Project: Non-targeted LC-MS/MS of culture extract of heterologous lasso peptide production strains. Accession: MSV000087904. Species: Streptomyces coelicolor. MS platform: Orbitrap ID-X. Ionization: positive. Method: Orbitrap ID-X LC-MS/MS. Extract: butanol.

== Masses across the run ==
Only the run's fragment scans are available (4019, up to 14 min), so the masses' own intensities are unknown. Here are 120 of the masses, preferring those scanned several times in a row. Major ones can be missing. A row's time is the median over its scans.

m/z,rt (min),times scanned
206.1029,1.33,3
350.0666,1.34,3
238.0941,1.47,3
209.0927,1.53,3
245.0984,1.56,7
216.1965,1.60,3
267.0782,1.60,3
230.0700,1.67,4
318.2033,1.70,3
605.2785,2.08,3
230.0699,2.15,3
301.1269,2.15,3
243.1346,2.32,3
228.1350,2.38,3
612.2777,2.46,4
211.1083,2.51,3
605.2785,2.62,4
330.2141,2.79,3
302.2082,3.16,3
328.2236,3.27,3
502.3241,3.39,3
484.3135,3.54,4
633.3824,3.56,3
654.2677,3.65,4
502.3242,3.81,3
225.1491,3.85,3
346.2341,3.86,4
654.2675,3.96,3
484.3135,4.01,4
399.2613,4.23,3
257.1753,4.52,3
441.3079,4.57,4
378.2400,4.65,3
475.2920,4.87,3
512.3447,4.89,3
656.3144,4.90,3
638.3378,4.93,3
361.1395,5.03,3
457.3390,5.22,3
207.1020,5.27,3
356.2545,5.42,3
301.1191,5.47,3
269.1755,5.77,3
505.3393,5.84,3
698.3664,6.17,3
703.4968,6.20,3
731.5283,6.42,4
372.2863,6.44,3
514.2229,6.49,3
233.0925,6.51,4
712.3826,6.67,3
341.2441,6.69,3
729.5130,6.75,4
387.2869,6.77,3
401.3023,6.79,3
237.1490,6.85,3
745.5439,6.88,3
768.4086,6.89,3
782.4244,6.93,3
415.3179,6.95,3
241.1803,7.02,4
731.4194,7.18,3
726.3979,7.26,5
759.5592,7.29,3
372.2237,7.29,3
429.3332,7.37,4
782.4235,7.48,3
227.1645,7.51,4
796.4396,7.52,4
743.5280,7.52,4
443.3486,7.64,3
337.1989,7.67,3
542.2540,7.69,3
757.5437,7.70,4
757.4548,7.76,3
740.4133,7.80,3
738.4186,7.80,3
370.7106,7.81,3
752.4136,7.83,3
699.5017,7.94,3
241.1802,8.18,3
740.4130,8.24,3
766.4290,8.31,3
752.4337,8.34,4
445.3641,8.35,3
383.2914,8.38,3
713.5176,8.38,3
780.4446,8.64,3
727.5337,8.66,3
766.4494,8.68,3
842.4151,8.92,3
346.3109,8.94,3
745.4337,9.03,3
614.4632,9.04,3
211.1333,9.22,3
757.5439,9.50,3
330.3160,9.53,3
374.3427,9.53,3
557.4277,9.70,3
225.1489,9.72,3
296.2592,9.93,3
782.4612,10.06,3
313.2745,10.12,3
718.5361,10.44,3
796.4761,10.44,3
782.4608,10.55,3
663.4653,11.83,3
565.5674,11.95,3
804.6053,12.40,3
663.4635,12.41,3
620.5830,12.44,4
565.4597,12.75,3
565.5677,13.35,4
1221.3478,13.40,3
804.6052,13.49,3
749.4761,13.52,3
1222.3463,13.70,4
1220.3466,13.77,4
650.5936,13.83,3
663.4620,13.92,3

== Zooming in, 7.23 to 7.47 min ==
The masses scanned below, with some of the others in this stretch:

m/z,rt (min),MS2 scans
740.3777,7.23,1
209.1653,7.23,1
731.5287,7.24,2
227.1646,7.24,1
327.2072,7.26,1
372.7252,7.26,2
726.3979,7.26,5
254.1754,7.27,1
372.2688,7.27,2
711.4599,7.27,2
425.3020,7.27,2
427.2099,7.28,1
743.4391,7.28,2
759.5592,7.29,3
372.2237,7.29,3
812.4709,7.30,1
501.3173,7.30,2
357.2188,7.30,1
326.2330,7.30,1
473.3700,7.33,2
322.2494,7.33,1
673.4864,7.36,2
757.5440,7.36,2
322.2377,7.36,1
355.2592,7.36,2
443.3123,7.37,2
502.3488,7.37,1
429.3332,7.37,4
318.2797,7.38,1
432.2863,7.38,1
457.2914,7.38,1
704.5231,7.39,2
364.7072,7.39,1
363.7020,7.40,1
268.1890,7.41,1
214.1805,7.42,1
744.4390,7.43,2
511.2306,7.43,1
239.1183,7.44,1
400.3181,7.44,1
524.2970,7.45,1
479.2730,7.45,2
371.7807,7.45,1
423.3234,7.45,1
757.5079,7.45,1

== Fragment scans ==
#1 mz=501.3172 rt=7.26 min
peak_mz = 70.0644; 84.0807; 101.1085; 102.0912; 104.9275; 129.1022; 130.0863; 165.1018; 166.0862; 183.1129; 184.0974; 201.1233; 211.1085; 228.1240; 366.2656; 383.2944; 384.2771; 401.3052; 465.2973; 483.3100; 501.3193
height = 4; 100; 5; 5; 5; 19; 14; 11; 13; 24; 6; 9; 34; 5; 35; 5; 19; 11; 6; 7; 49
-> Tentative composition C25H45N2O8+. (p = 0.51).
Peak formulas, by exact mass: 70.0644: C4H8N+; 84.0807: C5H10N+; 102.0912: C5H12NO+; 129.1022: C6H13N2O+; 130.0863: C6H12NO2+; 165.1018: C9H13N2O+; 166.0862: C9H12NO2+; 183.1129: C9H15N2O2+; 184.0974: C9H14NO3+; 201.1233: C9H17N2O3+; 211.1085: C10H15N2O3+; 228.1240: C11H18NO4+; 366.2656: C21H36NO4+ loss of C4H9NO4; 384.2771: C24H36N2O2+•; 465.2973: C25H41N2O6+ loss of 2 H2O; 501.3193: C25H45N2O8+ (precursor)

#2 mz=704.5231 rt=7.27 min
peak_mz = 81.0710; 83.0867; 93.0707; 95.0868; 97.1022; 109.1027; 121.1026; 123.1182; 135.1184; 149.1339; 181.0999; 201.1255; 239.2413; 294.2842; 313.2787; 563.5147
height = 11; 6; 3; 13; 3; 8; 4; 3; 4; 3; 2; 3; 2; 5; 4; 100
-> Composition C38H75NO8P+; not identified further. (p = 0.91). Likely class: Glycerophospholipids.
Peak formulas, by exact mass: 563.5147: C33H72O4P+ loss of C5H3NO4

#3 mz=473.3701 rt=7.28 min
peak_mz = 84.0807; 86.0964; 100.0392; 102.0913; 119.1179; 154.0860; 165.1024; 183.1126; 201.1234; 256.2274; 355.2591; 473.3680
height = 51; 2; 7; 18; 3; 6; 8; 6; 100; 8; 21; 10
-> Candidate ion formulas, none certain: C24H49N4O5+, score 0.70. The first would be C24H48N4O5 as [M+H]+. Under C24H49N4O5+: assigned product ions: 355.2591 C19H35N2O4+, 256.2274 C15H30NO2+, 201.1234 C9H17N2O3+, 183.1126 C9H15N2O2+, 165.1024 C9H13N2O+, 154.0860 C8H12NO2+, 102.0913 C5H12NO+, 100.0392 C4H6NO2+, 84.0807 C5H10N+. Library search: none.

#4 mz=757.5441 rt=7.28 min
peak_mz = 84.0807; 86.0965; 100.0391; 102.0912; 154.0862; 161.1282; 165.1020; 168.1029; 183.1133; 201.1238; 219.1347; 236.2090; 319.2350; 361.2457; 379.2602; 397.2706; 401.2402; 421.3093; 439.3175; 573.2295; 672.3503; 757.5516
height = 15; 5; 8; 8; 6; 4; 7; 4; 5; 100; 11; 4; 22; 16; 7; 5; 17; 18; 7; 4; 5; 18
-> Tentative composition C38H73N6O9+. (p = 0.58).
Peak formulas, by exact mass: 84.0807: C5H10N+; 86.0965: C5H12N+; 100.0391: C4H6NO2+; 102.0912: C5H12NO+; 154.0862: C8H12NO2+; 161.1282: C7H17N2O2+; 165.1020: C9H13N2O+; 183.1133: C9H15N2O2+; 201.1238: C9H17N2O3+; 236.2090: C9H26N5O2+; 319.2350: C14H31N4O4+; 361.2457: C16H33N4O5+; 401.2402: C18H33N4O6+; 439.3175: C24H43N2O5+; 757.5516: C38H73N6O9+ (precursor)

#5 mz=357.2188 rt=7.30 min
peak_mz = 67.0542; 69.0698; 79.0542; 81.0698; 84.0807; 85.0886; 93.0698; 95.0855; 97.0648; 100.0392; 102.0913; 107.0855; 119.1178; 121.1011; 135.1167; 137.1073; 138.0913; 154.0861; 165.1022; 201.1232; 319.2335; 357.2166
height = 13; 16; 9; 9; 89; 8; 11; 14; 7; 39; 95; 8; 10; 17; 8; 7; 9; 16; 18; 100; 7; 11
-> By mass alone: 165.1022 C9H13N2O+, 154.0861 C8H12NO2+, 138.0913 C8H12NO+, 137.1073 C8H13N2+, 135.1167 C10H15+, 121.1011 C9H13+, 119.1178 C5H15N2O+, 107.0855 C8H11+, 102.0913 C5H12NO+, 100.0392 C4H6NO2+, 97.0648 C6H9O+, 95.0855 C7H11+, 93.0698 C7H9+, 84.0807 C5H10N+, 81.0698 C6H9+, 79.0542 C6H7+, 69.0698 C5H9+, 67.0542 C5H7+. Often a marker: 84.0807 (lysine or pipecolate immonium); isomers are possible. Candidate ion formulas, none certain: C21H29N2O3+, score 0.42. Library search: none.

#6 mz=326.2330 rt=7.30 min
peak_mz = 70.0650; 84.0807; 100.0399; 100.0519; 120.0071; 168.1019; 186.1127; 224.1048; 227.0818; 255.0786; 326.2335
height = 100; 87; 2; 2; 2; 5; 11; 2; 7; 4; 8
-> Tentative composition C18H32NO4+. (p = 0.67).
Peak formulas, by exact mass: 70.0650: C4H8N+; 84.0807: C5H10N+; 168.1019: C9H14NO2+ loss of C9H18O2; 186.1127: C9H16NO3+ loss of C9H16O; 326.2335: C18H32NO4+ (precursor)

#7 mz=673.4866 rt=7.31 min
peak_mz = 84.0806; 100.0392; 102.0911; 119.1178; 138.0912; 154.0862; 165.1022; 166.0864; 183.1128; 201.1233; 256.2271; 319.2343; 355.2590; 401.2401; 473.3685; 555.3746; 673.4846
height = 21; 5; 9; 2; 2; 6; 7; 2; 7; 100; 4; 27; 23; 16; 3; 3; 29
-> Ion C33H65N6O8+, likely [M+H]+ of C33H64N6O8; structure open. (p = 0.93). Likely class: Fatty Acyls.
Peak formulas, by exact mass: 84.0806: C5H10N+; 100.0392: C4H6NO2+; 102.0911: C5H12NO+; 154.0862: C8H12NO2+; 165.1022: C9H13N2O+; 183.1128: C9H15N2O2+; 201.1233: C9H17N2O3+; 319.2343: C14H31N4O4+; 355.2590: C19H35N2O4+; 401.2401: C18H33N4O6+; 673.4846: C33H65N6O8+ (precursor)
Ranked candidates for C33H64N6O8 [M+H]+: CCCCCCCCCC(=O)N(O)CCCCCNC(=O)CCC(=O)N(O)CCCCCNC(=O)CCC(=O)N(O)CCCCCN (in silico) (10%); CC(C)CCCCCCC(=O)N(O)CCCCCNC(=O)CCC(=O)N(O)CCCCCNC(=O)CCC(=O)N(O)CCCCCN (in silico) (9%); not listed (81%)

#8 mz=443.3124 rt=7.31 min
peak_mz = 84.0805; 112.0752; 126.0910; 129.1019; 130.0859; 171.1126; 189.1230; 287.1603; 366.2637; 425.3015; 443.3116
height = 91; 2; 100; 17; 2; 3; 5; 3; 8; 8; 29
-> Ion C23H43N2O6+, likely [M+H]+ of C23H42N2O6; structure open. (p = 0.90). Likely class: Carboxylic acids and derivatives.
Peak formulas, by exact mass: 84.0805: C5H10N+; 126.0910: C7H12NO+; 129.1019: C6H13N2O+; 189.1230: C8H17N2O3+; 366.2637: C21H36NO4+ loss of C2H7NO2; 425.3015: C23H41N2O5+ loss of H2O; 443.3116: C23H43N2O6+ (precursor)

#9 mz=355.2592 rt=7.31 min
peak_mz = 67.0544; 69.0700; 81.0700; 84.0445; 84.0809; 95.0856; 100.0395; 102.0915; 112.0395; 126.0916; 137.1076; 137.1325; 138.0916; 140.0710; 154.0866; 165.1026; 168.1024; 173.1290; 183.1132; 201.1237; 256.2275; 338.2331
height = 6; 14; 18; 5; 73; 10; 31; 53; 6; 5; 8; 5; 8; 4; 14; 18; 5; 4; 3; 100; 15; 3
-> Tentative composition C19H35N2O4+. (p = 0.77).
Peak formulas, by exact mass: 67.0544: C5H7+; 69.0700: C5H9+; 81.0700: C6H9+; 84.0445: C4H6NO+; 84.0809: C5H10N+; 95.0856: C7H11+; 100.0395: C4H6NO2+; 102.0915: C5H12NO+; 112.0395: C5H6NO2+; 126.0916: C7H12NO+; 137.1076: C8H13N2+; 137.1325: C10H17+; 138.0916: C8H12NO+; 154.0866: C8H12NO2+; 165.1026: C9H13N2O+ loss of C10H22O3; 168.1024: C9H14NO2+ loss of C10H21NO2; 201.1237: C9H17N2O3+ loss of C10H18O; 256.2275: C15H30NO2+ loss of C4H5NO2

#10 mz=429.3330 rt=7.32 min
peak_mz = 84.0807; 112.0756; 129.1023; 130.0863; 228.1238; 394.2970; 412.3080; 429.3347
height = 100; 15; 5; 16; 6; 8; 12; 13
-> Ion C23H45N2O5+, likely [M+H]+ of C23H44N2O5; structure open. (p = 0.70).
Peak formulas, by exact mass: 84.0807: C5H10N+; 112.0756: C6H10NO+; 129.1023: C6H13N2O+; 130.0863: C6H12NO2+; 228.1238: C11H18NO4+; 394.2970: C23H40NO4+ loss of H2O + NH3; 429.3347: C23H45N2O5+ (precursor)

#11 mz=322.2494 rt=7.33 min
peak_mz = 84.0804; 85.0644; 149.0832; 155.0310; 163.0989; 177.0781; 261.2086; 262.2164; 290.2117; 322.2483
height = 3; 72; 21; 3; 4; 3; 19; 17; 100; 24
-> Candidate ion formulas, none certain: C18H32N3O2+, score 0.81. Under C18H32N3O2+: fragment formulas: 262.2164 C17H28NO+, 85.0644 C5H9O+. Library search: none.

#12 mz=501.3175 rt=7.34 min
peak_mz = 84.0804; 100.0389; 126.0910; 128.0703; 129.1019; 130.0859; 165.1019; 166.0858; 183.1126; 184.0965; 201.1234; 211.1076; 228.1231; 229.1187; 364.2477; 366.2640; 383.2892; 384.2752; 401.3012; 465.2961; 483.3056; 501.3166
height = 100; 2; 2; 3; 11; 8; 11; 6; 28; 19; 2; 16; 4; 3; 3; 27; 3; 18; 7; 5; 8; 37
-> Tentative composition C25H45N2O8+. (p = 0.51).
Peak formulas, by exact mass: 84.0804: C5H10N+; 129.1019: C6H13N2O+; 130.0859: C6H12NO2+; 165.1019: C9H13N2O+; 166.0858: C9H12NO2+; 183.1126: C9H15N2O2+; 184.0965: C9H14NO3+; 211.1076: C10H15N2O3+; 366.2640: C21H36NO4+ loss of C4H9NO4; 384.2752: C21H38NO5+ loss of C4H7NO3; 401.3012: C21H41N2O5+ loss of C4H4O3; 465.2961: C25H41N2O6+ loss of 2 H2O; 483.3056: C25H43N2O7+ loss of H2O; 501.3166: C25H45N2O8+ (precursor)

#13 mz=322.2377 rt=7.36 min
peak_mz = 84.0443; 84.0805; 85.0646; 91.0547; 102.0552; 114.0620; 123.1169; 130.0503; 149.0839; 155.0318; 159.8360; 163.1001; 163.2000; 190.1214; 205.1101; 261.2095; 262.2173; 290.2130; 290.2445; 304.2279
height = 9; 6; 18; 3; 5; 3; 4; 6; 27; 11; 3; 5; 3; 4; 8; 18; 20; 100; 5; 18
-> Composition C19H32NO3+; not identified further.

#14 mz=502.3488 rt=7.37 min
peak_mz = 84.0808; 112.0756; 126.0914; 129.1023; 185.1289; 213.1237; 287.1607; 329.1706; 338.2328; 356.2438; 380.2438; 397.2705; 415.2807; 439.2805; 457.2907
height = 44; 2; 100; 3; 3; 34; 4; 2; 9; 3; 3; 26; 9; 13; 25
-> Losses from the precursor: C2H7N to 457.2907. By mass alone: 126.0914 C7H12NO+, 84.0808 C5H10N+. Often a marker: 84.0808 (lysine or pipecolate immonium); isomers are possible. Candidate ion formulas, none certain: C25H48N3O7+, score 0.09. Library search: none.

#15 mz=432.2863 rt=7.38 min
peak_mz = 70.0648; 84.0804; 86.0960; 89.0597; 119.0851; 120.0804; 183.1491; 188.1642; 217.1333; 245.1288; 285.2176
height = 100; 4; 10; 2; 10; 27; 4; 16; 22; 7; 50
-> Tentative composition C24H38N3O4+. (p = 0.87).
Peak formulas, by exact mass: 70.0648: C4H8N+; 86.0960: C5H12N+; 119.0851: C9H11+; 120.0804: C8H10N+; 183.1491: C10H19N2O+; 188.1642: C10H22NO2+; 217.1333: C13H17N2O+; 245.1288: C14H17N2O2+ loss of C10H21NO2; 285.2176: C15H29N2O3+ loss of C9H9NO

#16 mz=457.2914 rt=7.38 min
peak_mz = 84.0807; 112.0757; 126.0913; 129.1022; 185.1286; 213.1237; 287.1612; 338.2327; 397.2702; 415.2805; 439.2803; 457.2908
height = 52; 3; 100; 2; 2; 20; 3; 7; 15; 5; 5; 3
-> Ion C23H41N2O7+, likely [M+H]+ of C23H40N2O7; structure open. (p = 0.73). Likely class: Carboxylic acids and derivatives.
Peak formulas, by exact mass: 84.0807: C5H10N+; 126.0913: C7H12NO+; 213.1237: C10H17N2O3+; 338.2327: C19H32NO4+ loss of C4H9NO3; 397.2702: C21H37N2O5+ loss of C2H4O2; 415.2805: C21H39N2O6+ loss of C2H2O; 439.2803: C23H39N2O6+ loss of H2O; 457.2908: C23H41N2O7+ (precursor)

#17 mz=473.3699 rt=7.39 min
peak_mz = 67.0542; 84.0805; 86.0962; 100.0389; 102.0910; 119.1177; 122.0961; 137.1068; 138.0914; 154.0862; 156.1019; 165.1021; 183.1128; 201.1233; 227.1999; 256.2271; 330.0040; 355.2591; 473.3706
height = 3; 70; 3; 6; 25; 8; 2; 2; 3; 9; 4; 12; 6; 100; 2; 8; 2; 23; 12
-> By mass alone: 165.1021 C9H13N2O+, 154.0862 C8H12NO2+, 119.1177 C5H15N2O+, 100.0389 C4H6NO2+, 84.0805 C5H10N+. Often a marker: 84.0805 (lysine or pipecolate immonium); isomers are possible. Candidate ion formulas, none certain: C24H49N4O5+, score 0.25. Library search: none.

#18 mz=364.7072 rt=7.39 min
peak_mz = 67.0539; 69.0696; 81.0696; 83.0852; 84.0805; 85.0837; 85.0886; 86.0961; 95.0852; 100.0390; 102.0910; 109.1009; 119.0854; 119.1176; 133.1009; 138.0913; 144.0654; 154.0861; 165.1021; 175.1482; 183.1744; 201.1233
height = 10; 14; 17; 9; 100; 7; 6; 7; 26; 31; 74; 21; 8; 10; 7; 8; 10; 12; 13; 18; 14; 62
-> By mass alone: 154.0861 C8H12NO2+, 144.0654 C6H10NO3+, 138.0913 C8H12NO+, 133.1009 C10H13+, 119.1176 C5H15N2O+, 119.0854 C9H11+, 109.1009 C8H13+, 100.0390 C4H6NO2+, 95.0852 C7H11+, 86.0961 C5H12N+, 84.0805 C5H10N+, 83.0852 C6H11+, 81.0696 C6H9+, 69.0696 C5H9+, 67.0539 C5H7+. Often a marker: 84.0805 (lysine or pipecolate immonium); isomers are possible. No formula scored well. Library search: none.

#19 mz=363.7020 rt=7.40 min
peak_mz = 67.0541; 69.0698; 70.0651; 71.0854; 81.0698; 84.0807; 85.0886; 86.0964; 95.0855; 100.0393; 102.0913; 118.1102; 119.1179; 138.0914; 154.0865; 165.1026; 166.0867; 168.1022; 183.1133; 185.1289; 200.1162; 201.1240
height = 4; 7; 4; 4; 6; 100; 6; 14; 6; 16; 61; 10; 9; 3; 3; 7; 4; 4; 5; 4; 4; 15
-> By mass alone: 119.1179 C5H15N2O+, 102.0913 C5H12NO+, 100.0393 C4H6NO2+, 95.0855 C7H11+, 86.0964 C5H12N+, 84.0807 C5H10N+, 81.0698 C6H9+, 69.0698 C5H9+. Often a marker: 84.0807 (lysine or pipecolate immonium); isomers are possible. No formula scored well. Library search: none.

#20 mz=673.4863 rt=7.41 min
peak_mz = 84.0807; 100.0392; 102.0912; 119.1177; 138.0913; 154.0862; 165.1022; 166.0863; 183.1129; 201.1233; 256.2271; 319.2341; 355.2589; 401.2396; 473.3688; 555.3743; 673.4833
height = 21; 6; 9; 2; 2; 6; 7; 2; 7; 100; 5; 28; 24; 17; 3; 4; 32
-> Ion C33H65N6O8+, likely [M+H]+ of C33H64N6O8; structure open. (p = 0.93). Likely class: Fatty Acyls.
Peak formulas, by exact mass: 84.0807: C5H10N+; 100.0392: C4H6NO2+; 102.0912: C5H12NO+; 154.0862: C8H12NO2+; 165.1022: C9H13N2O+; 183.1129: C9H15N2O2+; 201.1233: C9H17N2O3+; 256.2271: C15H30NO2+; 319.2341: C14H31N4O4+; 355.2589: C19H35N2O4+; 401.2396: C18H33N4O6+; 673.4833: C33H65N6O8+ (precursor)
Ranked candidates for C33H64N6O8 [M+H]+: CCCCCCCCCC(=O)N(O)CCCCCNC(=O)CCC(=O)N(O)CCCCCNC(=O)CCC(=O)N(O)CCCCCN (in silico) (10%); CC(C)CCCCCCC(=O)N(O)CCCCCNC(=O)CCC(=O)N(O)CCCCCNC(=O)CCC(=O)N(O)CCCCCN (in silico) (9%); not listed (81%)

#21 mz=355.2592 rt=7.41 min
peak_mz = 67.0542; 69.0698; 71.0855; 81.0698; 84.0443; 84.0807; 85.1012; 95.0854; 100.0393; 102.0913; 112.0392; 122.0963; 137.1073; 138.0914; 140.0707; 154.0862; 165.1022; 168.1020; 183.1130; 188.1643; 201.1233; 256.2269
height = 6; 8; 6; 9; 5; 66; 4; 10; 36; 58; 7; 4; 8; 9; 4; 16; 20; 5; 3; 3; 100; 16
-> Tentative composition C19H35N2O4+. (p = 0.77).
Peak formulas, by exact mass: 67.0542: C5H7+; 69.0698: C5H9+; 71.0855: C5H11+; 81.0698: C6H9+; 84.0443: C4H6NO+; 84.0807: C5H10N+; 95.0854: C7H11+; 100.0393: C4H6NO2+; 102.0913: C5H12NO+; 112.0392: C5H6NO2+; 137.1073: C8H13N2+; 138.0914: C8H12NO+; 140.0707: C7H10NO2+; 154.0862: C8H12NO2+; 165.1022: C9H13N2O+ loss of C10H22O3; 168.1020: C9H14NO2+ loss of C10H21NO2; 201.1233: C9H17N2O3+ loss of C10H18O; 256.2269: C15H30NO2+ loss of C4H5NO2

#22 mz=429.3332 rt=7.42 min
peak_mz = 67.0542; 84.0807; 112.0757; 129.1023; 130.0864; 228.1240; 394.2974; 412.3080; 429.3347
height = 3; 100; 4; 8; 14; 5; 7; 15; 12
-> Composition C23H45N2O5+; not identified further. (p = 0.99).
Peak formulas, by exact mass: 84.0807: C5H10N+; 129.1023: C6H13N2O+; 130.0864: C6H12NO2+; 228.1240: C11H18NO4+; 429.3347: C23H45N2O5+ (precursor)

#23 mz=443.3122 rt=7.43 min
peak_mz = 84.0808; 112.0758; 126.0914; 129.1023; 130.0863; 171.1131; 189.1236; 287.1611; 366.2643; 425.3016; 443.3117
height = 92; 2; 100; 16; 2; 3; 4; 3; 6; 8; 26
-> Ion C23H43N2O6+, likely [M+H]+ of C23H42N2O6; structure open. (p = 0.90). Likely class: Carboxylic acids and derivatives.
Peak formulas, by exact mass: 84.0808: C5H10N+; 126.0914: C7H12NO+; 129.1023: C6H13N2O+; 189.1236: C8H17N2O3+; 366.2643: C21H36NO4+ loss of C2H7NO2; 425.3016: C23H41N2O5+ loss of H2O; 443.3117: C23H43N2O6+ (precursor)

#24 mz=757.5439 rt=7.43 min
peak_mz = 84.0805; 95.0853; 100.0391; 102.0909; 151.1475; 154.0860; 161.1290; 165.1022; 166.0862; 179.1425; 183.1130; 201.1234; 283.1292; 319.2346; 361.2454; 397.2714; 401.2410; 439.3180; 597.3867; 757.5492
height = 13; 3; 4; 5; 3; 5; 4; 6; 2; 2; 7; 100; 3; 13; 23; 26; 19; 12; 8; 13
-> Tentative composition C38H73N6O9+. (p = 0.58).
Peak formulas, by exact mass: 84.0805: C5H10N+; 102.0909: C5H12NO+; 154.0860: C8H12NO2+; 165.1022: C9H13N2O+; 183.1130: C9H15N2O2+; 201.1234: C9H17N2O3+; 319.2346: C14H31N4O4+; 361.2454: C16H33N4O5+; 439.3180: C24H43N2O5+; 597.3867: C30H53N4O8+ loss of C8H20N2O; 757.5492: C38H73N6O9+ (precursor)

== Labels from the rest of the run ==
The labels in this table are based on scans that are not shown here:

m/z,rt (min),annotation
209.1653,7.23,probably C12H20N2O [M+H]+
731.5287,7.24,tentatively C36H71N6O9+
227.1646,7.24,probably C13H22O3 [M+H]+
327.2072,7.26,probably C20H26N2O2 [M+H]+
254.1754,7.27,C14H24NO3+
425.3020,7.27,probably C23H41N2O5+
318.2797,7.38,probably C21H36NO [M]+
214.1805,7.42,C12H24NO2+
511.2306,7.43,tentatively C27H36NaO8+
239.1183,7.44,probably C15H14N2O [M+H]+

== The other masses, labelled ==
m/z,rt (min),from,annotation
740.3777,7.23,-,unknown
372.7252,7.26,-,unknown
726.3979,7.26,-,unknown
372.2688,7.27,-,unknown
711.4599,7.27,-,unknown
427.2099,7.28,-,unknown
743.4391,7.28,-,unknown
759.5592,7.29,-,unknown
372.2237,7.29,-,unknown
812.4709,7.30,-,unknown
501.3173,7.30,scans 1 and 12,tentatively C25H45N2O8+
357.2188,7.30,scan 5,unknown
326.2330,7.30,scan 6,tentatively C18H32NO4+
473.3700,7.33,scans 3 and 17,unknown
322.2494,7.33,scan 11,unknown
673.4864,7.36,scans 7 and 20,probably C33H64N6O8 [M+H]+
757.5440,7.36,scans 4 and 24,tentatively C38H73N6O9+
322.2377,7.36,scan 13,probably C19H32NO3+
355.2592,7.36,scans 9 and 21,tentatively C19H35N2O4+
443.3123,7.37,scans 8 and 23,probably C23H42N2O6 [M+H]+
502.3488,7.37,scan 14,unknown
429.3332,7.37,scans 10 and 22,probably C23H44N2O5 [M+H]+
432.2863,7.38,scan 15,tentatively C24H38N3O4+
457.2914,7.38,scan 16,probably C23H40N2O7 [M+H]+
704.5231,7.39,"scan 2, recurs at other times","C38H75NO8P+ (perhaps background, or a peak's tail)"
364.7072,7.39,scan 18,unknown
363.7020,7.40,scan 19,unknown
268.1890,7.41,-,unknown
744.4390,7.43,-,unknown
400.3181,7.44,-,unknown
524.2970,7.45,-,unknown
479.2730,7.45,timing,probably [M+Na]+ of the molecule that gives 457.2914 (C23H40N2O7)
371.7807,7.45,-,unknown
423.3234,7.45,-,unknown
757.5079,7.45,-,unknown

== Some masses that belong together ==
- At 7.38 min, 2 masses probably come from one molecule, C23H40N2O7: 457.2914 [M+H]+ and 479.2730 [M+Na]+.